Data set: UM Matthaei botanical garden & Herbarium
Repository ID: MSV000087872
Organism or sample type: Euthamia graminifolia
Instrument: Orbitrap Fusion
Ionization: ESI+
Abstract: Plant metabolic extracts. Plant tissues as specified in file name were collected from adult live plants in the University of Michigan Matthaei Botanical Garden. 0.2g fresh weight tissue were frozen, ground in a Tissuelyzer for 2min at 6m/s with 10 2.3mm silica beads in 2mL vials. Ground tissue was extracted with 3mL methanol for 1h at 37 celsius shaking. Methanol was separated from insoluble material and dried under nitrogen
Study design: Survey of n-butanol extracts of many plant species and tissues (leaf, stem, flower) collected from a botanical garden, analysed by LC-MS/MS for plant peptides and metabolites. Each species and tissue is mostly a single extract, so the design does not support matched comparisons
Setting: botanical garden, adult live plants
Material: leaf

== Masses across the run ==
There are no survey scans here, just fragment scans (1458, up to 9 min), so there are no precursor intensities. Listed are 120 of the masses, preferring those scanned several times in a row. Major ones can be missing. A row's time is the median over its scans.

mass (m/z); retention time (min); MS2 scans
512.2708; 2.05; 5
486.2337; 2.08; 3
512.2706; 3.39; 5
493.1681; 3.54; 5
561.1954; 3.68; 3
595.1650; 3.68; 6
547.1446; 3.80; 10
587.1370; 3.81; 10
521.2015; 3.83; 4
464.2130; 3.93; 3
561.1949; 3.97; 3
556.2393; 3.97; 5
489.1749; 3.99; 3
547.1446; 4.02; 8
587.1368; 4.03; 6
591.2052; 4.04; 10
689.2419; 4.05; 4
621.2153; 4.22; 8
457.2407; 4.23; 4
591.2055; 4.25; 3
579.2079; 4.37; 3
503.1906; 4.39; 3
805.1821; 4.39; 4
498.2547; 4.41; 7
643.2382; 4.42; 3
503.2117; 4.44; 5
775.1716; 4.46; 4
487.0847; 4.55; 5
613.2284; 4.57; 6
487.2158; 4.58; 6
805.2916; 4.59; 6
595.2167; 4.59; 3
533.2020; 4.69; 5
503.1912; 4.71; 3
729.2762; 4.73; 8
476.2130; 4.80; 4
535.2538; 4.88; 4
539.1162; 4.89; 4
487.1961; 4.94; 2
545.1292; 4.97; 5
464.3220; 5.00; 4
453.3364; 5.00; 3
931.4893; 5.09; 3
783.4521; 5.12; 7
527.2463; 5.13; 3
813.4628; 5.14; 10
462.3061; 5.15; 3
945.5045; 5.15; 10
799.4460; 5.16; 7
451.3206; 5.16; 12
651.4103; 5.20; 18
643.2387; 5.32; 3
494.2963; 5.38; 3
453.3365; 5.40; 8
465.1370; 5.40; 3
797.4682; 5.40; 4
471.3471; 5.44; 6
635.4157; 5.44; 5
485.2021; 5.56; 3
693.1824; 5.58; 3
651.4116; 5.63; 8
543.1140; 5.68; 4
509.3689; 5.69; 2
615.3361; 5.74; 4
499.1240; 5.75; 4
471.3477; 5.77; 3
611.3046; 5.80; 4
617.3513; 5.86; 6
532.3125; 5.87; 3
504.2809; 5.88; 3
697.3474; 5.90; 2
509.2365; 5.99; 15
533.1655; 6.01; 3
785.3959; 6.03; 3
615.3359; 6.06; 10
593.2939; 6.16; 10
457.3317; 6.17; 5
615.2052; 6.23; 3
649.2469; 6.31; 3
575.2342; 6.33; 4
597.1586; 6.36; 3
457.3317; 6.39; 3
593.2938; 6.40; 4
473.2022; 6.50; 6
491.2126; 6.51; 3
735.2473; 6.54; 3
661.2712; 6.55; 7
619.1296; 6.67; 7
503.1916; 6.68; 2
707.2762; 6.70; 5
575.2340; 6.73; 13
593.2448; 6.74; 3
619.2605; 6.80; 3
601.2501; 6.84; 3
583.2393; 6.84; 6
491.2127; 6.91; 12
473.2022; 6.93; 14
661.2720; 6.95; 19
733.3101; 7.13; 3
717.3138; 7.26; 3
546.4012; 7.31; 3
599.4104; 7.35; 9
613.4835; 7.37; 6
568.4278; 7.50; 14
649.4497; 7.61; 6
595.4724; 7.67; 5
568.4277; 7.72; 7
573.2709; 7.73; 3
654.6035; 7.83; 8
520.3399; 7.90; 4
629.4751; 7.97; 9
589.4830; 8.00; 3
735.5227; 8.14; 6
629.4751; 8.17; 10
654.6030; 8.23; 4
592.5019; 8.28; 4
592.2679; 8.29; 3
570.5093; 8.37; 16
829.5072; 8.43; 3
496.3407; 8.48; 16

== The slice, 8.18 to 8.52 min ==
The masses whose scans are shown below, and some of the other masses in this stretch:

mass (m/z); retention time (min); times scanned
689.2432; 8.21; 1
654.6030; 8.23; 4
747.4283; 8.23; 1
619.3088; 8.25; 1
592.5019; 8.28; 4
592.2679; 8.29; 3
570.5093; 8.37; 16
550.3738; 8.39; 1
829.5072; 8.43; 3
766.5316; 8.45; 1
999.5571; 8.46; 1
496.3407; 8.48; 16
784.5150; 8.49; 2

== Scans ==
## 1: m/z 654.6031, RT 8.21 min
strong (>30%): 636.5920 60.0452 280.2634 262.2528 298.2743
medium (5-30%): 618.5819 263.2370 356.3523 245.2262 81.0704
Fragments: 636.5920 C40H78NO4+, 280.2634 C18H34NO+, 60.0452 C2H6NO+. Ion C40H80NO5+, likely [M+H]+ of C40H79NO5; structure open.

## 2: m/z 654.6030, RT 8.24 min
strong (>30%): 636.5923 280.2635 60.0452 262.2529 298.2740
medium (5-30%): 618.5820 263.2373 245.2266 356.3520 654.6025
Fragment formulas: 636.5923 C40H78NO4+, 618.5820 C40H76NO3+, 298.2740 C18H36NO2+, 280.2635 C18H34NO+, 262.2529 C18H32N+, 60.0452 C2H6NO+. Ion C40H80NO5+, likely [M+H]+ of C40H79NO5; structure open. Class: Sphingolipids.

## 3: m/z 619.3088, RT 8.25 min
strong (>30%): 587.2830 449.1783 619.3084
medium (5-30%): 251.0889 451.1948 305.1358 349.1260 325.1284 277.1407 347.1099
Losses from the precursor: CH4O to 587.2830. Assigned ions: 587.2830 C30H44NaO10+, 449.1783 C21H30NaO9+. Ion C31H48NaO11+, likely [M+Na]+ of C31H48O11; structure open.

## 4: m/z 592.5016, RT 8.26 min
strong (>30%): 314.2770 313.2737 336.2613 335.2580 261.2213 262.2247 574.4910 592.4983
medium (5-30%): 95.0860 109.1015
Losses from the precursor: H2O to 574.4910. Fragments with one fitting formula: 109.1015 C8H13+, 95.0860 C7H11+.

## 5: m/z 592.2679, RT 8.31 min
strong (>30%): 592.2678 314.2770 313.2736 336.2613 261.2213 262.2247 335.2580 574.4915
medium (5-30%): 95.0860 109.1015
Fragments with one fitting formula: 109.1015 C8H13+, 95.0860 C7H11+.

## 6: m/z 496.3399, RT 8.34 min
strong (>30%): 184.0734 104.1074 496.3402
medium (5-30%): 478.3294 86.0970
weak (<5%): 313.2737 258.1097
Assigned product ions: 478.3294 C24H49NO6P+, 184.0734 C5H15NO4P+, 104.1074 C5H14NO+. Lipid: LPC 16:0 (C24H50NO7P, [M+H]+).

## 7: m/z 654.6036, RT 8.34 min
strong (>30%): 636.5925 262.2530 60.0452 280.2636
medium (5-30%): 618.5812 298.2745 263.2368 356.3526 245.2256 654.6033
Assigned ions: 636.5925 C40H78NO4+, 618.5812 C40H76NO3+, 298.2745 C18H36NO2+, 280.2636 C18H34NO+, 262.2530 C18H32N+, 60.0452 C2H6NO+. Ion C40H80NO5+, likely [M+H]+ of C40H79NO5; structure open.

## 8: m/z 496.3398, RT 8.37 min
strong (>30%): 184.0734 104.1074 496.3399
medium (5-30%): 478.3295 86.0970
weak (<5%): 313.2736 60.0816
Peaks explained: 478.3295 C24H49NO6P+, 184.0734 C5H15NO4P+, 104.1074 C5H14NO+, 86.0970 C5H12N+. Level 3: LPC 16:0 | C24H50NO7P | [M+H]+. Branching and the place of the chain on the backbone are not determined.

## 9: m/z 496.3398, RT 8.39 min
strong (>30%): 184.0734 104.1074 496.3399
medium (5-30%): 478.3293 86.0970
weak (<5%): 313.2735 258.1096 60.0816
Fragments: 478.3293 C24H49NO6P+, 184.0734 C5H15NO4P+, 104.1074 C5H14NO+, 86.0970 C5H12N+. Fragments are those of a lysophosphatidylcholine. Mass fits LPC 16:0, C24H50NO7P, as [M+H]+.

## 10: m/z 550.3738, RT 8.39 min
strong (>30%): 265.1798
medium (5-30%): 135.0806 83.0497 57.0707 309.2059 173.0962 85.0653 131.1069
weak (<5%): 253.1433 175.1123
Fragments: 309.2059 C18H29O4+, 265.1798 C16H25O3+, 173.0962 C12H13O+, 135.0806 C9H11O+, 83.0497 C5H7O+, 57.0707 C4H9+. Tentatively CCCCOCCOCC(O)COc1ccc(C(C)(C)c2ccc(OCC(O)COCCCC)cc2)cc1 (C31H48O7, [M+NH4]+).
Structure candidates for C31H48O7 [M+NH4]+, most likely first:
0.63 CCCCOCCOCC(O)COc1ccc(C(C)(C)c2ccc(OCC(O)COCCCC)cc2)cc1
0.03 CC(C)COCCOCC(O)COc1ccc(C(C)(C)c2ccc(OCC(O)COCC(C)C)cc2)cc1 (in silico)
0.34 other

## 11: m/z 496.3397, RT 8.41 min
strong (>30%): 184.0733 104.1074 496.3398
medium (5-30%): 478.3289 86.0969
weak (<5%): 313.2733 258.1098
Peaks explained: 478.3289 C24H49NO6P+, 184.0733 C5H15NO4P+, 104.1074 C5H14NO+. Lipid: LPC 16:0 (C24H50NO7P, [M+H]+).

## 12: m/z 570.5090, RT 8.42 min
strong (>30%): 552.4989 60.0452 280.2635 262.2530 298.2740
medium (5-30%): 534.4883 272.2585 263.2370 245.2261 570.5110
Losses from the precursor: H2O to 552.4989, 2 H2O to 534.4883. Fragments: 552.4989 C34H66NO4+, 534.4883 C34H64NO3+, 298.2740 C18H36NO2+, 280.2635 C18H34NO+, 262.2530 C18H32N+, 60.0452 C2H6NO+. Ion C34H68NO5+, likely [M+H]+ of C34H67NO5; structure open.

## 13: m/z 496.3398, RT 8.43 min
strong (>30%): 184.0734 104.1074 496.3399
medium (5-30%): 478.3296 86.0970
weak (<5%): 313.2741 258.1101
Fragment formulas: 478.3296 C24H49NO6P+, 184.0734 C5H15NO4P+, 104.1074 C5H14NO+. Fragments are those of a lysophosphatidylcholine. Mass fits LPC 16:0, C24H50NO7P, as [M+H]+.

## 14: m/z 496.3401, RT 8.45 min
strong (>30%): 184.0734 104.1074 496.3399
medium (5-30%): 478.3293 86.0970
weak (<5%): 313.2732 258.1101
Fragment formulas: 478.3293 C24H49NO6P+, 184.0734 C5H15NO4P+, 104.1074 C5H14NO+. LPC 16:0, C24H50NO7P, [M+H]+; lysophosphatidylcholine by its class-specific fragments.

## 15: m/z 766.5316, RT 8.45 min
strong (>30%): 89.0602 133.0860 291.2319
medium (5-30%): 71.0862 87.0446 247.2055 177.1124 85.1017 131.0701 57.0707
Fragments: 291.2319 C19H31O2+, 133.0860 C6H13O3+, 89.0602 C4H9O2+, 71.0862 C5H11+. Tentatively CCCCCCCCCc1ccc(OCCOCCOCCOCCOCCOCCOCCOCCOCCOCCOCCOCCO)cc1 or a related isomer (C39H72O13, [M+NH4]+).
Structure candidates for C39H72O13 [M+NH4]+, most likely first:
0.33 CCCCCCCCCc1ccc(OCCOCCOCCOCCOCCOCCOCCOCCOCCOCCOCCOCCO)cc1
0.04 CCCCCCC(C)(C)c1ccc(OCCOCCOCCOCCOCCOCCOCCOCCOCCOCCOCCOCCO)cc1
0.63 other

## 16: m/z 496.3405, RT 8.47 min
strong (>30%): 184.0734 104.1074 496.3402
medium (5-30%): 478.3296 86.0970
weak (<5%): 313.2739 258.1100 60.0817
LPC 16:0, C24H50NO7P, [M+H]+; lysophosphatidylcholine by its class-specific fragments.

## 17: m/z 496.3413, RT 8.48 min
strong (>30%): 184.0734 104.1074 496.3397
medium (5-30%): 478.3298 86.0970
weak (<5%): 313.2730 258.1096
Assigned product ions: 478.3298 C24H49NO6P+, 184.0734 C5H15NO4P+, 104.1074 C5H14NO+. [M+H]+ of LPC 16:0, C24H50NO7P (rule-based lipid annotation).

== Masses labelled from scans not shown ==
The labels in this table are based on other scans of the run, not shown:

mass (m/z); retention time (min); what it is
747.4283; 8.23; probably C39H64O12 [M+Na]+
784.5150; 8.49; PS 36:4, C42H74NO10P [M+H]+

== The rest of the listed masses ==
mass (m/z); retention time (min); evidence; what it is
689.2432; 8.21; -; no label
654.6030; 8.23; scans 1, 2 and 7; probably C40H79NO5 [M+H]+
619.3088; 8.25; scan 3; probably C31H48O11 [M+Na]+
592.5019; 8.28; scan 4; no label
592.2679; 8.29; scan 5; no label
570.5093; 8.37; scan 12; probably C34H67NO5 [M+H]+
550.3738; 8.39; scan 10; tentatively CCCCOCCOCC(O)COc1ccc(C(C)(C)c2ccc(OCC(O)COCCCC)cc2)cc1, C31H48O7 [M+NH4]+, usually a lab contaminant
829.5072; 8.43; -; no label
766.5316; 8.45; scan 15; tentatively CCCCCCCCCc1ccc(OCCOCCOCCOCCOCCOCCOCCOCCOCCOCCOCCOCCO)cc1 or an isomer, C39H72O13 [M+NH4]+, usually a lab contaminant
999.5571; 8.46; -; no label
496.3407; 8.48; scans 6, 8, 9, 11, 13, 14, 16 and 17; LPC 16:0, C24H50NO7P [M+H]+